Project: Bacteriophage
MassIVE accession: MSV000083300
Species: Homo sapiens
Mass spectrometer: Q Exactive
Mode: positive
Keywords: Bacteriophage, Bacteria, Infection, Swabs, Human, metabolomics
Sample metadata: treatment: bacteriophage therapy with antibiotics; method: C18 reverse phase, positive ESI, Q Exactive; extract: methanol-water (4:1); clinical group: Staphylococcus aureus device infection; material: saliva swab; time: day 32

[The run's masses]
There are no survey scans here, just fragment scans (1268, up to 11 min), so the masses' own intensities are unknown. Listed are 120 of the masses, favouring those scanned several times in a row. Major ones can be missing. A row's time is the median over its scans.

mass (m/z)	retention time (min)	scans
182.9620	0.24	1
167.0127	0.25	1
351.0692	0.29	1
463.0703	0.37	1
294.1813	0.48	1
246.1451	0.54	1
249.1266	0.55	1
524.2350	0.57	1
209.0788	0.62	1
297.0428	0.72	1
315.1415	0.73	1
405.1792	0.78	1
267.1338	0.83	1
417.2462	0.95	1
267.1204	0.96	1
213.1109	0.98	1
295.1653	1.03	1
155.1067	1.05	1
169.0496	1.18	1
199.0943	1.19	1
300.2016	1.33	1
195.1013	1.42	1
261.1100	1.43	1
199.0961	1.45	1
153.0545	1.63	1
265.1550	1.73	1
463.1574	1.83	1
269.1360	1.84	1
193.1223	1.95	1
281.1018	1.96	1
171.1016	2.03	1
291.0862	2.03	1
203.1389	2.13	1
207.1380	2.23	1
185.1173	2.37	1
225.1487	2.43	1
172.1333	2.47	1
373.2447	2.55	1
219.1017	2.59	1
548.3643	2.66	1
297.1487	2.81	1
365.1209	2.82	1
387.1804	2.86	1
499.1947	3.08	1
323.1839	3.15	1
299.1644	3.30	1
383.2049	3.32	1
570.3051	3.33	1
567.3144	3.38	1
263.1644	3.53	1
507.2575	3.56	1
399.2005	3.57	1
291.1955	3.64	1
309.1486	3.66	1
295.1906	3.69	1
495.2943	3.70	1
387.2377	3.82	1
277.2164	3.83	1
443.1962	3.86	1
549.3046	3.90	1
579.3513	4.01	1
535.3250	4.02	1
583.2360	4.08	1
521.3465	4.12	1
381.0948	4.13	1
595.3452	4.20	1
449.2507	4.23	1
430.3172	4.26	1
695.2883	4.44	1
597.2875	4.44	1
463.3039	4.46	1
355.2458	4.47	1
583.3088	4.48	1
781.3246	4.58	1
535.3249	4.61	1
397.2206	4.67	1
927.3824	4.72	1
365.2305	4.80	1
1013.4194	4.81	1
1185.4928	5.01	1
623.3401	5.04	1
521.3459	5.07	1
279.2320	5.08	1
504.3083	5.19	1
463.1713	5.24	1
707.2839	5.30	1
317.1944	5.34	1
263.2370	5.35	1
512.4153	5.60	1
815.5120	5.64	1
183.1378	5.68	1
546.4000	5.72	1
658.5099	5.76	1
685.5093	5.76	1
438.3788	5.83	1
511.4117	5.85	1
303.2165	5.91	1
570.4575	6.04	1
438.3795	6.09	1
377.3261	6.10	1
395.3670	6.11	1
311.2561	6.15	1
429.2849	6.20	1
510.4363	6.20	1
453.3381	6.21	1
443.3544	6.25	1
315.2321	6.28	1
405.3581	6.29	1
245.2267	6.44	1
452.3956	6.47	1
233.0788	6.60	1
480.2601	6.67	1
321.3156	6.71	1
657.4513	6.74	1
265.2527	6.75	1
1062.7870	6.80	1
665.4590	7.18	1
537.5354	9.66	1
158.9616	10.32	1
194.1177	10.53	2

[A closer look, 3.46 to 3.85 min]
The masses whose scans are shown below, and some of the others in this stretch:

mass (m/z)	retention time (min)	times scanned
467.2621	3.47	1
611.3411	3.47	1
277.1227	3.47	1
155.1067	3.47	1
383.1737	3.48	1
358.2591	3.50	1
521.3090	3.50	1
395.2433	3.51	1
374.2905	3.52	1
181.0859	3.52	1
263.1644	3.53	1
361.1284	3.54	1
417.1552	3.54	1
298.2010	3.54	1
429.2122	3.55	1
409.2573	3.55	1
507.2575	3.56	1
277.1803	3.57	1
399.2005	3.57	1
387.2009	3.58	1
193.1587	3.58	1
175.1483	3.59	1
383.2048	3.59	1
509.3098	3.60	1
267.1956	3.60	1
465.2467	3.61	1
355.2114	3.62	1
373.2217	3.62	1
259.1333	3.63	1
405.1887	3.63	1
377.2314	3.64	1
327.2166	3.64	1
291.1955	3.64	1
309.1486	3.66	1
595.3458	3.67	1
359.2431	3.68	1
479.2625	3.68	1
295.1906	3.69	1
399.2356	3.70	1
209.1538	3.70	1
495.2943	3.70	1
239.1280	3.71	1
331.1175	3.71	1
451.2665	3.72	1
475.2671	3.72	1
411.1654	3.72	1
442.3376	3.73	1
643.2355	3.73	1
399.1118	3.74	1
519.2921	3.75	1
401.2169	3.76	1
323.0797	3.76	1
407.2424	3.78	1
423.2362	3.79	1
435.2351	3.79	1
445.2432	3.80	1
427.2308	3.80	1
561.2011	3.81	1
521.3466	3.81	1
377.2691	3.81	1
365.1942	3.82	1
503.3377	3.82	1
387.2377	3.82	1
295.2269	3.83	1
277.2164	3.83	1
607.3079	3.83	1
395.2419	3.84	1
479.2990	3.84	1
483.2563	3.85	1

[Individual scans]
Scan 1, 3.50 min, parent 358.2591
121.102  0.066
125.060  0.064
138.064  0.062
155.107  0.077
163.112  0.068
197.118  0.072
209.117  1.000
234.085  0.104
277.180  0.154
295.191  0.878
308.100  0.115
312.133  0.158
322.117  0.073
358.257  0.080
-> By mass alone: 155.107 C9H15O2+, 125.060 C7H9O2+, 121.102 C9H13+. Candidate ion formulas, none certain: C19H36NO5+ 0.11. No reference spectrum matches.

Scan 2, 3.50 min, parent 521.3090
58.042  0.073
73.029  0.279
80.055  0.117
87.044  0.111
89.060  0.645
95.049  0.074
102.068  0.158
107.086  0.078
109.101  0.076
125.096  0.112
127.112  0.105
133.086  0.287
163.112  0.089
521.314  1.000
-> By mass alone: 163.112 C11H15O+, 133.086 C6H13O3+, 127.112 C8H15O+, 125.096 C8H13O+, 109.101 C8H13+, 107.086 C8H11+, 95.049 C6H7O+, 89.060 C4H9O2+, 87.044 C4H7O2+, 73.029 C3H5O2+. Commonly read as 133.086 (polyethylene glycol unit), 89.060 (polyethylene glycol unit), though other structures fit. Candidate ion formulas, none certain: C27H46NaO8+ 0.23. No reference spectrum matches.

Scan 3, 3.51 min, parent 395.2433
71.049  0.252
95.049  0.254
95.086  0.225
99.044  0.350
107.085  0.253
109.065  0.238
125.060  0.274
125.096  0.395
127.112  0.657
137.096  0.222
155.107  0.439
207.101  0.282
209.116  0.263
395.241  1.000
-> Candidate ion formulas, none certain: C22H35O6+ 0.90. If C22H35O6+: assigned ions: 207.101 C12H15O3+, 155.107 C9H15O2+, 137.096 C9H13O+, 127.112 C8H15O+, 125.096 C8H13O+, 125.060 C7H9O2+, 109.065 C7H9O+, 107.085 C8H11+, 99.044 C5H7O2+, 95.086 C7H11+, 95.049 C6H7O+, 71.049 C4H7O+. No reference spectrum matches.

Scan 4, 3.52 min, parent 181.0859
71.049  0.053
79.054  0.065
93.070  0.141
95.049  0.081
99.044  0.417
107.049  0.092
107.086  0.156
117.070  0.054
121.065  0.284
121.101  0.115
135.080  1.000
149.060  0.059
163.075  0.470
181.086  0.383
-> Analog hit: Phloroglucinol | Oc1cc(O)cc(O)c1 | [M+H]+ | delta +54.0470 | +C4H6. Formula C10H12O3, [M+H]+. The formula is firmer than the structure.
Assigned peaks:
- 71.049 = C4H7O+
- 99.044 = C5H7O2+ (C5H6O lost)
- 107.086 = C8H11+ (C2H2O3 lost)
- 121.065 = C8H9O+ (C2H4O2 lost)
- 135.080 = C9H11O+ (CH2O2 lost)
- 163.075 = C10H11O2+ (H2O lost)
- 181.086 = C10H13O3+ (precursor)

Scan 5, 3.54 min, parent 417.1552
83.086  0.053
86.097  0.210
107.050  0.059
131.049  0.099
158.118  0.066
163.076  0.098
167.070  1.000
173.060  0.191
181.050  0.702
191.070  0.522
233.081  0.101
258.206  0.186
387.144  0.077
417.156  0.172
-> By mass alone: 158.118 C8H16NO2+, 107.050 C7H7O+, 86.097 C5H12N+, 83.086 C6H11+. Commonly read as 86.097 (leucine or isoleucine immonium), though other structures fit. No formula scored well. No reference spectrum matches.

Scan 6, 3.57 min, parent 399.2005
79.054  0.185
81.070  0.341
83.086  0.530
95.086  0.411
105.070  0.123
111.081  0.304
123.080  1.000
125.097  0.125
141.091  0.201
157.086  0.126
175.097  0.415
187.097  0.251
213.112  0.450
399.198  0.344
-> Ion formula probably C20H31O8+. Confidence 0.78.
Assigned peaks:
- 79.054 = C6H7+
- 81.070 = C6H9+
- 83.086 = C6H11+
- 95.086 = C7H11+
- 105.070 = C8H9+
- 111.081 = C7H11O+
- 123.080 = C8H11O+
- 125.097 = C8H13O+
- 141.091 = C8H13O2+
- 157.086 = C8H13O3+
- 175.097 = C8H15O4+
- 187.097 = C9H15O4+
- 213.112 = C11H17O4+
- 399.198 = C20H31O8+ (precursor)

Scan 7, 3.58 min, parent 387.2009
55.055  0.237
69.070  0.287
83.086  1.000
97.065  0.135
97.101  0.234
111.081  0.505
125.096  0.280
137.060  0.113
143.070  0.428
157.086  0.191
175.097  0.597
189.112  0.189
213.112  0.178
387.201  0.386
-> Ion formula probably C19H31O8+. Confidence 0.88.
Assigned peaks:
- 55.055 = C4H7+
- 69.070 = C5H9+
- 83.086 = C6H11+
- 97.065 = C6H9O+
- 97.101 = C7H13+
- 111.081 = C7H11O+
- 125.096 = C8H13O+
- 137.060 = C8H9O2+
- 143.070 = C7H11O3+
- 157.086 = C8H13O3+
- 175.097 = C8H15O4+
- 189.112 = C9H17O4+
- 213.112 = C11H17O4+
- 387.201 = C19H31O8+ (precursor)

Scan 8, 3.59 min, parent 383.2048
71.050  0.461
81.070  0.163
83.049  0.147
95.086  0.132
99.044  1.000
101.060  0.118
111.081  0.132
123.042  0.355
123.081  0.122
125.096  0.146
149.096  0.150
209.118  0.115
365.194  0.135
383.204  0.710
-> Ion formula probably C18H32NaO7+. This ion alone may not settle the call. Confidence 0.55.
Assigned peaks:
- 71.050 = C4H7O+
- 81.070 = C6H9+
- 83.049 = C5H7O+
- 95.086 = C7H11+
- 99.044 = C5H7O2+
- 101.060 = C5H9O2+
- 111.081 = C7H11O+
- 123.042 = C5H8NaO2+
- 123.081 = C8H11O+
- 125.096 = C8H13O+
- 149.096 = C10H13O+
- 209.118 = C12H17O3+
- 365.194 = C18H30NaO6+ (H2O lost)
- 383.204 = C18H32NaO7+ (precursor)

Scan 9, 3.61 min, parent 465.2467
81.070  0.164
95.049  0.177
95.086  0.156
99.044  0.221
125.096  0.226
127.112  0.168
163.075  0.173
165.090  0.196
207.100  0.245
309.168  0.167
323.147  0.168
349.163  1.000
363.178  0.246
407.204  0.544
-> Ion formula probably C23H38NaO8+. A better scan would help confirm this. Confidence 0.71.
Assigned peaks:
- 81.070 = C6H9+
- 95.049 = C6H7O+
- 95.086 = C7H11+
- 99.044 = C5H7O2+
- 125.096 = C8H13O+
- 127.112 = C8H15O+
- 163.075 = C10H11O2+
- 165.090 = C8H14NaO2+
- 207.100 = C10H16NaO3+
- 309.168 = C15H26NaO5+
- 323.147 = C15H24NaO6+
- 349.163 = C17H26NaO6+
- 363.178 = C18H28NaO6+
- 407.204 = C20H32NaO7+ (C3H6O lost)

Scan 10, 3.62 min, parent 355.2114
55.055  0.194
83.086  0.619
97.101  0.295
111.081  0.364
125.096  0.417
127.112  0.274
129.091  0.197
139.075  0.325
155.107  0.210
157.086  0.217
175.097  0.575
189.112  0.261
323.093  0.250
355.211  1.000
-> Ion formula probably C19H31O6+. Confidence 0.88.
Assigned peaks:
- 55.055 = C4H7+
- 83.086 = C6H11+
- 97.101 = C7H13+
- 111.081 = C7H11O+
- 125.096 = C8H13O+
- 127.112 = C8H15O+
- 129.091 = C7H13O2+
- 139.075 = C8H11O2+
- 155.107 = C9H15O2+
- 157.086 = C8H13O3+
- 175.097 = C8H15O4+
- 189.112 = C9H17O4+
- 355.211 = C19H31O6+ (precursor)

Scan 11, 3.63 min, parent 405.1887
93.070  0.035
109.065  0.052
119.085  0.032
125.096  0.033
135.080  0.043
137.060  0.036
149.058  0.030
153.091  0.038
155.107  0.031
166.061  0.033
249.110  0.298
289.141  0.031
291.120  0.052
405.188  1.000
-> C20H30NaO7+; most likely C20H30O7 as [M+Na]+. No structure assigned. Confidence 0.87.
Assigned peaks:
- 93.070 = C7H9+
- 109.065 = C7H9O+
- 119.085 = C9H11+
- 125.096 = C8H13O+
- 135.080 = C9H11O+
- 137.060 = C8H9O2+
- 149.058 = C7H10NaO2+
- 153.091 = C9H13O2+
- 155.107 = C9H15O2+
- 249.110 = C12H18NaO4+
- 289.141 = C15H22NaO4+
- 291.120 = C14H20NaO5+
- 405.188 = C20H30NaO7+ (precursor)
Structure candidates for C20H30O7 [M+Na]+, most likely first:
- Botcinin I, CCCCC(=O)C=CC(=O)OC1C(C)OC2(C)C(O)C(C)C(=O)OC2C1C 0.33
- none of these 0.67

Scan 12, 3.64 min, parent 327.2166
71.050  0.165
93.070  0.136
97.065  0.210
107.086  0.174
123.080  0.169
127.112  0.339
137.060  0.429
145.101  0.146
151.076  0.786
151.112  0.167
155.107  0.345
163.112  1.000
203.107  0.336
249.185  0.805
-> C18H31O5+; most likely C18H30O5 as [M+H]+. No structure assigned. Confidence 0.71.
Assigned peaks:
- 71.050 = C4H7O+
- 93.070 = C7H9+
- 97.065 = C6H9O+
- 107.086 = C8H11+
- 123.080 = C8H11O+
- 127.112 = C8H15O+
- 137.060 = C8H9O2+
- 145.101 = C11H13+
- 151.076 = C9H11O2+
- 151.112 = C10H15O+
- 155.107 = C9H15O2+
- 163.112 = C11H15O+
- 249.185 = C16H25O2+ (C2H6O3 lost)
Structure candidates for C18H30O5 [M+H]+, most likely first:
- CC1CCC2C(C)C(CCCO)OC3OC4(C)CCC1C32OO4 0.14
- none of these 0.86

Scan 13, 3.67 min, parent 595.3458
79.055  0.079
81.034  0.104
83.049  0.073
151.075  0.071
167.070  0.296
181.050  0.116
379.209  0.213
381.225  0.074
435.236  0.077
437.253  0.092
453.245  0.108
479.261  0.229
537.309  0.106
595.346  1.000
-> Ion formula probably C30H52NaO10+. Confidence 0.59.
Assigned peaks:
- 79.055 = C6H7+
- 81.034 = C5H5O+
- 83.049 = C5H7O+
- 151.075 = C9H11O2+
- 167.070 = C9H11O3+
- 181.050 = C9H9O4+
- 379.209 = C19H32NaO6+
- 381.225 = C19H34NaO6+
- 435.236 = C22H36NaO7+
- 453.245 = C22H38NaO8+
- 479.261 = C24H40NaO8+
- 595.346 = C30H52NaO10+ (precursor)

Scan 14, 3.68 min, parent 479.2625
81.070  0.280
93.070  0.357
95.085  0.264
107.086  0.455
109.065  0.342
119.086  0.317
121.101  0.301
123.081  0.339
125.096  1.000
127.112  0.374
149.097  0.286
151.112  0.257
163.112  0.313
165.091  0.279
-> By mass alone: 163.112 C11H15O+, 151.112 C10H15O+, 149.097 C10H13O+, 127.112 C8H15O+, 125.096 C8H13O+, 123.081 C8H11O+, 121.101 C9H13+, 119.086 C9H11+, 109.065 C7H9O+, 107.086 C8H11+, 95.085 C7H11+, 93.070 C7H9+, 81.070 C6H9+. Candidate ion formulas, none certain: C26H39O8+ 0.26. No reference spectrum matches.

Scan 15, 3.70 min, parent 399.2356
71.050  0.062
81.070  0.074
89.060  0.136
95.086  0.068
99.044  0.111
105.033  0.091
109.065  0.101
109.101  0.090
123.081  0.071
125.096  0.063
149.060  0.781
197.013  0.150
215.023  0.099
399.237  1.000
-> C19H36NaO7+; most likely C19H36O7 as [M+Na]+. No structure assigned. A better scan would help confirm this. Confidence 0.79.
Assigned peaks:
- 71.050 = C4H7O+
- 81.070 = C6H9+
- 89.060 = C4H9O2+
- 95.086 = C7H11+
- 99.044 = C5H7O2+
- 105.033 = C7H5O+
- 109.065 = C7H9O+
- 109.101 = C8H13+
- 123.081 = C8H11O+
- 125.096 = C8H13O+
- 149.060 = C9H9O2+
- 399.237 = C19H36NaO7+ (precursor)

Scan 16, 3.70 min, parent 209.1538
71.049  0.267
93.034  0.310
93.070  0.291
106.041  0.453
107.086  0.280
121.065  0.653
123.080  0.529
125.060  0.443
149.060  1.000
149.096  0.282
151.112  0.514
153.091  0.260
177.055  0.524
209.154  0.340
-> C13H21O2+; most likely C13H20O2 as [M+H]+. No structure assigned. Confidence 0.91.
Assigned peaks:
- 71.049 = C4H7O+
- 93.034 = C6H5O+
- 93.070 = C7H9+
- 106.041 = C7H6O+•
- 107.086 = C8H11+
- 121.065 = C8H9O+ (C5H12O lost)
- 123.080 = C8H11O+ (C5H10O lost)
- 125.060 = C7H9O2+ (C6H12 lost)
- 149.096 = C10H13O+ (C3H8O lost)
- 151.112 = C10H15O+ (C3H6O lost)
- 153.091 = C9H13O2+ (C4H8 lost)
- 209.154 = C13H21O2+ (precursor)

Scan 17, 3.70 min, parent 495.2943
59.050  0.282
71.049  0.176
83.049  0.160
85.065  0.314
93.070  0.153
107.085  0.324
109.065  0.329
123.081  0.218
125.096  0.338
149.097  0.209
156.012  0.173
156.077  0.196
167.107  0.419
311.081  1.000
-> By mass alone: 156.077 C6H10N3O2+, 149.097 C10H13O+, 125.096 C8H13O+, 123.081 C8H11O+, 109.065 C7H9O+, 107.085 C8H11+, 93.070 C7H9+, 85.065 C5H9O+, 83.049 C5H7O+, 71.049 C4H7O+, 59.050 C3H7O+. No formula scored well. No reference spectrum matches.

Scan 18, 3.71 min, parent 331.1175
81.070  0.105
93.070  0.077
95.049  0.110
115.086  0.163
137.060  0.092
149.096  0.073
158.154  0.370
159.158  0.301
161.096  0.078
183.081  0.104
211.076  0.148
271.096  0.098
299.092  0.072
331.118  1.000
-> Mass differences fit CH4O to 299.092, C2H4O2 to 271.096. By mass alone: 149.096 C10H13O+, 115.086 C5H11N2O+, 95.049 C6H7O+, 93.070 C7H9+, 81.070 C6H9+. No formula scored well. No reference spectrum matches.

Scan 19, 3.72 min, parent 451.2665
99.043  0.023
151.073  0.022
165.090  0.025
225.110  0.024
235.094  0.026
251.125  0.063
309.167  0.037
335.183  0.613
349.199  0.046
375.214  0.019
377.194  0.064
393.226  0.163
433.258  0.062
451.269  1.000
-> C23H40NaO7+; most likely C23H40O7 as [M+Na]+. No structure assigned. A better scan would help confirm this. Confidence 0.80.
Assigned peaks:
- 165.090 = C10H13O2+
- 235.094 = C11H16NaO4+
- 251.125 = C12H20NaO4+
- 309.167 = C15H26NaO5+
- 335.183 = C17H28NaO5+
- 349.199 = C18H30NaO5+
- 377.194 = C19H30NaO6+ (C4H10O lost)
- 393.226 = C20H34NaO6+ (C3H6O lost)
- 433.258 = C23H38NaO6+ (H2O lost)
- 451.269 = C23H40NaO7+ (precursor)

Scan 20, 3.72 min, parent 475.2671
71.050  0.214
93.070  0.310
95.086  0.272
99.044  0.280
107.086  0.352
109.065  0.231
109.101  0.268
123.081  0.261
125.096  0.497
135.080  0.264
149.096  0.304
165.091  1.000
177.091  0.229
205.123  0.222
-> By mass alone: 165.091 C10H13O2+, 149.096 C10H13O+, 135.080 C9H11O+, 125.096 C8H13O+, 123.081 C8H11O+, 109.101 C8H13+, 109.065 C7H9O+, 107.086 C8H11+, 99.044 C5H7O2+, 95.086 C7H11+, 93.070 C7H9+, 71.050 C4H7O+. Candidate ion formulas, none certain: C31H39O2S+ 0.44; C25H40NaO7+ 0.29. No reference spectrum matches. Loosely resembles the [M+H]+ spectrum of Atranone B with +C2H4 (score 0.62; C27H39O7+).

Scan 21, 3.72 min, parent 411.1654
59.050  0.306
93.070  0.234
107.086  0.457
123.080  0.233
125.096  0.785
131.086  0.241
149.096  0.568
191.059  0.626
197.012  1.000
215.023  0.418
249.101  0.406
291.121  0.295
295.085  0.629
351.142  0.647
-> By mass alone: 149.096 C10H13O+, 131.086 C10H11+, 125.096 C8H13O+, 123.080 C8H11O+, 107.086 C8H11+, 93.070 C7H9+, 59.050 C3H7O+. No formula scored well. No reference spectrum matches.

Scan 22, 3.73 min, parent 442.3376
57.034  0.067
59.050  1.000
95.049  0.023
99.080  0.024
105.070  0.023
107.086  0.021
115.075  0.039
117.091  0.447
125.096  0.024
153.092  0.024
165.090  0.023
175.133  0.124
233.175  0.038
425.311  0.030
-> Likely PPG (7), CC(O)COC(C)COC(C)COC(C)COC(C)COC(C)COC(C)CO (C21H44O8, [M+NH4]+). Confidence 0.71. Class: Organooxygen compounds.
Assigned peaks:
- 57.034 = C3H5O+
- 59.050 = C3H7O+
- 117.091 = C6H13O2+
- 175.133 = C9H19O3+
Structure candidates for C21H44O8 [M+NH4]+, most likely first:
- PPG (7), CC(O)COC(C)COC(C)COC(C)COC(C)COC(C)COC(C)CO 0.71
- CC(O)COCC(C)OCC(C)OCC(C)OCC(C)OCC(C)OCC(C)O 0.05
- none of these 0.24

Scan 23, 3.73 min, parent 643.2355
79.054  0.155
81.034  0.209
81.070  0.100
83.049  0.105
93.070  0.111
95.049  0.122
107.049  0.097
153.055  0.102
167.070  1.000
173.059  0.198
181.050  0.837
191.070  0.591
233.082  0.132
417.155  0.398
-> C33H39O13+; most likely C33H38O13 as [M+H]+. No structure assigned. Confidence 0.87. Class: Furanoid lignans.
Assigned peaks:
- 79.054 = C6H7+
- 81.034 = C5H5O+
- 81.070 = C6H9+
- 83.049 = C5H7O+
- 93.070 = C7H9+
- 95.049 = C6H7O+
- 107.049 = C7H7O+
- 153.055 = C8H9O3+
- 167.070 = C9H11O3+
- 173.059 = C11H9O2+
- 181.050 = C9H9O4+
- 191.070 = C11H11O3+
- 233.082 = C13H13O4+
- 417.155 = C22H25O8+

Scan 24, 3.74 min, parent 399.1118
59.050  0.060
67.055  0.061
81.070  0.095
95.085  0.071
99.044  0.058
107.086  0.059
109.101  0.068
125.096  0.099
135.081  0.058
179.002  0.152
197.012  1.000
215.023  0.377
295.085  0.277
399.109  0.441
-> By mass alone: 135.081 C9H11O+, 125.096 C8H13O+, 109.101 C8H13+, 107.086 C8H11+, 99.044 C5H7O2+, 95.085 C7H11+, 81.070 C6H9+, 67.055 C5H7+, 59.050 C3H7O+. Candidate ion formulas, none certain: C18H23O8S+ 0.12. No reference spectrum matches.

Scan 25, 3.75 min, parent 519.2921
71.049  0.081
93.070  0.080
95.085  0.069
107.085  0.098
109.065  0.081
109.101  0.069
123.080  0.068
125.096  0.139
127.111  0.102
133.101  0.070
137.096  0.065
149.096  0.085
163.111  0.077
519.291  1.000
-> C27H44NaO8+; most likely C27H44O8 as [M+Na]+. No structure assigned. Confidence 0.75.
Assigned peaks:
- 71.049 = C4H7O+
- 93.070 = C7H9+
- 95.085 = C7H11+
- 107.085 = C8H11+
- 109.065 = C7H9O+
- 109.101 = C8H13+
- 123.080 = C8H11O+
- 125.096 = C8H13O+
- 127.111 = C8H15O+
- 133.101 = C10H13+
- 137.096 = C9H13O+
- 149.096 = C10H13O+
- 163.111 = C11H15O+
- 519.291 = C27H44NaO8+ (precursor)
Structure candidates for C27H44O8 [M+Na]+, most likely first:
- muristerone a, CC(C)CCC(O)C(C)(O)C1CCC2(O)C3=CC(=O)C4(O)CC(O)C(O)CC4(C)C3C(O)CC12C 0.07
- CC(C)(O)CCC(O)C(C)(O)C1CCC2(O)C3=CC(=O)C4(O)CC(O)C(O)CC4(C)C3CCC12C 0.06
- Turkesterone, CC(C)(O)CCC(O)C(C)(O)C1CCC2(O)C3=CC(=O)C4CC(O)C(O)CC4(C)C3C(O)CC12C 0.06
- none of these 0.81

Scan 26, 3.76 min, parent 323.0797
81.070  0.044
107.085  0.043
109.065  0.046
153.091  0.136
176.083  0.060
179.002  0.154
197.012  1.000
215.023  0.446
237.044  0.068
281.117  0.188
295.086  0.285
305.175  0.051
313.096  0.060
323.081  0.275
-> Likely metal adduct ion. A better scan would help confirm this. Confidence 0.62.

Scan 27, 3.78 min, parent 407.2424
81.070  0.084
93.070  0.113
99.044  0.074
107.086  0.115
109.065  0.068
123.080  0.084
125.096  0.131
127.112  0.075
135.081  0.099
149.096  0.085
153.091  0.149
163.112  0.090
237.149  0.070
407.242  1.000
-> Candidate ion formulas, none certain: C23H35O6+ 0.81. Top candidate: [M+H]+ of C23H34O6. If C23H35O6+: peaks explained: 237.149 C14H21O3+, 163.112 C11H15O+, 153.091 C9H13O2+, 149.096 C10H13O+, 135.081 C9H11O+, 127.112 C8H15O+, 125.096 C8H13O+, 123.080 C8H11O+, 109.065 C7H9O+, 107.086 C8H11+, 99.044 C5H7O2+, 93.070 C7H9+, 81.070 C6H9+. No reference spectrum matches. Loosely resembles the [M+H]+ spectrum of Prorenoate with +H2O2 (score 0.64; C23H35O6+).

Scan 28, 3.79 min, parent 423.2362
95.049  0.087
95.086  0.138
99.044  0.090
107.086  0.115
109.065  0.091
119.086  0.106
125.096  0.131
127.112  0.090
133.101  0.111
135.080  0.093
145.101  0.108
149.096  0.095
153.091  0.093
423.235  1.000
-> Ion formula probably C21H36NaO7+. A better scan would help confirm this. Confidence 0.77.
Assigned peaks:
- 95.049 = C6H7O+
- 95.086 = C7H11+
- 99.044 = C5H7O2+
- 107.086 = C8H11+
- 109.065 = C7H9O+
- 119.086 = C9H11+
- 125.096 = C8H13O+
- 127.112 = C8H15O+
- 133.101 = C10H13+
- 135.080 = C9H11O+
- 145.101 = C11H13+
- 149.096 = C10H13O+
- 153.091 = C9H13O2+
- 423.235 = C21H36NaO7+ (precursor)

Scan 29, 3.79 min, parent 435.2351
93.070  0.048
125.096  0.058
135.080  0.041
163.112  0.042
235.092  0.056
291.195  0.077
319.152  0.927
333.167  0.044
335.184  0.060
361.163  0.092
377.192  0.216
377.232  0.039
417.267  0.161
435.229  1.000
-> Ion formula probably C22H36NaO7+. Confidence 0.68.
Assigned peaks:
- 93.070 = C7H9+
- 125.096 = C8H13O+
- 135.080 = C9H11O+
- 163.112 = C11H15O+
- 291.195 = C18H27O3+
- 319.152 = C16H24NaO5+
- 333.167 = C17H26NaO5+
- 335.184 = C17H28NaO5+
- 361.163 = C18H26NaO6+ (C4H10O lost)
- 377.232 = C22H33O5+

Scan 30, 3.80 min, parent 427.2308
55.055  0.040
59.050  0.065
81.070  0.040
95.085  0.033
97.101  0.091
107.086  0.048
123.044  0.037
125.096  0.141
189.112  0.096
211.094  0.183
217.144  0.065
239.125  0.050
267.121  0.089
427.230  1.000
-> Ion formula probably C20H36NaO8+.
Assigned peaks:
- 55.055 = C4H7+
- 59.050 = C3H7O+
- 81.070 = C6H9+
- 95.085 = C7H11+
- 97.101 = C7H13+
- 107.086 = C8H11+
- 123.044 = C7H7O2+
- 125.096 = C8H13O+
- 189.112 = C9H17O4+
- 211.094 = C9H16NaO4+
- 217.144 = C11H21O4+
- 239.125 = C11H20NaO4+
- 267.121 = C12H20NaO5+
- 427.230 = C20H36NaO8+ (precursor)

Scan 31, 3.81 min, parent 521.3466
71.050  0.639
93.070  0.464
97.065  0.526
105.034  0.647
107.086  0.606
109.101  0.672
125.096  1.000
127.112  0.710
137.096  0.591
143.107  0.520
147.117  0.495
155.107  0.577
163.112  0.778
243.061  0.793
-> Ion formula probably C30H49O7+. This ion alone may not settle the call. Confidence 0.74.
Assigned peaks:
- 71.050 = C4H7O+
- 93.070 = C7H9+
- 97.065 = C6H9O+
- 105.034 = C7H5O+
- 107.086 = C8H11+
- 109.101 = C8H13+
- 125.096 = C8H13O+
- 127.112 = C8H15O+
- 137.096 = C9H13O+
- 143.107 = C8H15O2+
- 147.117 = C11H15+
- 155.107 = C9H15O2+
- 163.112 = C11H15O+

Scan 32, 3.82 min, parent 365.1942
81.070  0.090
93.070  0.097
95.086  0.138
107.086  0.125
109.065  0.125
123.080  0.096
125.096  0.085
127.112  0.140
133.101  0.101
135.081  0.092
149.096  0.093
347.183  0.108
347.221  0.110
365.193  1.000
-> Ion formula probably C18H30NaO6+. A better scan would help confirm this. Confidence 0.84.
Assigned peaks:
- 81.070 = C6H9+
- 93.070 = C7H9+
- 95.086 = C7H11+
- 107.086 = C8H11+
- 109.065 = C7H9O+
- 123.080 = C8H11O+
- 125.096 = C8H13O+
- 127.112 = C8H15O+
- 133.101 = C10H13+
- 135.081 = C9H11O+
- 149.096 = C10H13O+
- 347.183 = C18H28NaO5+ (H2O lost)
- 365.193 = C18H30NaO6+ (precursor)

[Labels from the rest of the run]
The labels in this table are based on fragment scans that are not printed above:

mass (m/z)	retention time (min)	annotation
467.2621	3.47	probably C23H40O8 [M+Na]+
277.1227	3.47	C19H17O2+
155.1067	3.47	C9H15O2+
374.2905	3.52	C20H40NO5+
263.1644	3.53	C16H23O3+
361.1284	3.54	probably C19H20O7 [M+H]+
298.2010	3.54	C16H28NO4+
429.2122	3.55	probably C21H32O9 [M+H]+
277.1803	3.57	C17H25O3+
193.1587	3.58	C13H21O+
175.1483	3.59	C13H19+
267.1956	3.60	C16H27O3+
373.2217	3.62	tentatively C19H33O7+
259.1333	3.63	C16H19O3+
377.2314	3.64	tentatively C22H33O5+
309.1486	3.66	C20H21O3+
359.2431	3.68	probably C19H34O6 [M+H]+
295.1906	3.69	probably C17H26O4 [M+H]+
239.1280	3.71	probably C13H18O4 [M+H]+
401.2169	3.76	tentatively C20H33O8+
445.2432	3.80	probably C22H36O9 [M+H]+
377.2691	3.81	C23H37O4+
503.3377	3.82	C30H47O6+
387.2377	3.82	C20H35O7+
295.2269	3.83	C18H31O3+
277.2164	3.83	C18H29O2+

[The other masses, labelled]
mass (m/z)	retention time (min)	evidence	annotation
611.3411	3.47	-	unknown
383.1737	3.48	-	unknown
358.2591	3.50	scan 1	unknown
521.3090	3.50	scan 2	unknown
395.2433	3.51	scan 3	unknown
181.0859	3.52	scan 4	probably C10H12O3 [M+H]+
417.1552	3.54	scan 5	unknown
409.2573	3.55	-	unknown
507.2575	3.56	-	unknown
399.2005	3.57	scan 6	tentatively C20H31O8+
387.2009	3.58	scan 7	tentatively C19H31O8+
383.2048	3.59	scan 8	tentatively C18H32NaO7+
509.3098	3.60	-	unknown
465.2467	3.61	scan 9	tentatively C23H38NaO8+
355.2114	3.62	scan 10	tentatively C19H31O6+
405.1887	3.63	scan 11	probably C20H30O7 [M+Na]+
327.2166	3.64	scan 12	probably C18H30O5 [M+H]+
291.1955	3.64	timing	probably [M+H-2H2O]+ of the molecule that gives 327.2166 (C18H30O5)
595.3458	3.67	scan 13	tentatively C30H52NaO10+
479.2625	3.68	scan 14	unknown
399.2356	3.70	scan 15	probably C19H36O7 [M+Na]+
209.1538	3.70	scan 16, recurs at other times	probably C13H20O2 [M+H]+ (perhaps background, or a peak's tail)
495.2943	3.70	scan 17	unknown
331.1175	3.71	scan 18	unknown
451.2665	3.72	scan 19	probably C23H40O7 [M+Na]+
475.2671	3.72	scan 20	unknown
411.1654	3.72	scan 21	unknown
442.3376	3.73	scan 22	likely PPG (7), C21H44O8 [M+NH4]+, usually a lab contaminant
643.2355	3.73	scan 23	probably C33H38O13 [M+H]+
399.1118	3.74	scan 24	unknown
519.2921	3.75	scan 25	probably C27H44O8 [M+Na]+
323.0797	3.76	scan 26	probably a metal adduct ion
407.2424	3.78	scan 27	unknown
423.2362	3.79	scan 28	tentatively C21H36NaO7+
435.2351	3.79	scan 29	tentatively C22H36NaO7+
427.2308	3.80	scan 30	tentatively C20H36NaO8+
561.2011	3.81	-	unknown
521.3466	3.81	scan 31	tentatively C30H49O7+
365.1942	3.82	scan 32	tentatively C18H30NaO6+
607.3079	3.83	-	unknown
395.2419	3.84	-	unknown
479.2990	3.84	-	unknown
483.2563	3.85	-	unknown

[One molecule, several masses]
- At 3.64 min, 2 masses probably come from one molecule, C18H30O5: 327.2166 [M+H]+ and 291.1955 [M+H-2H2O]+.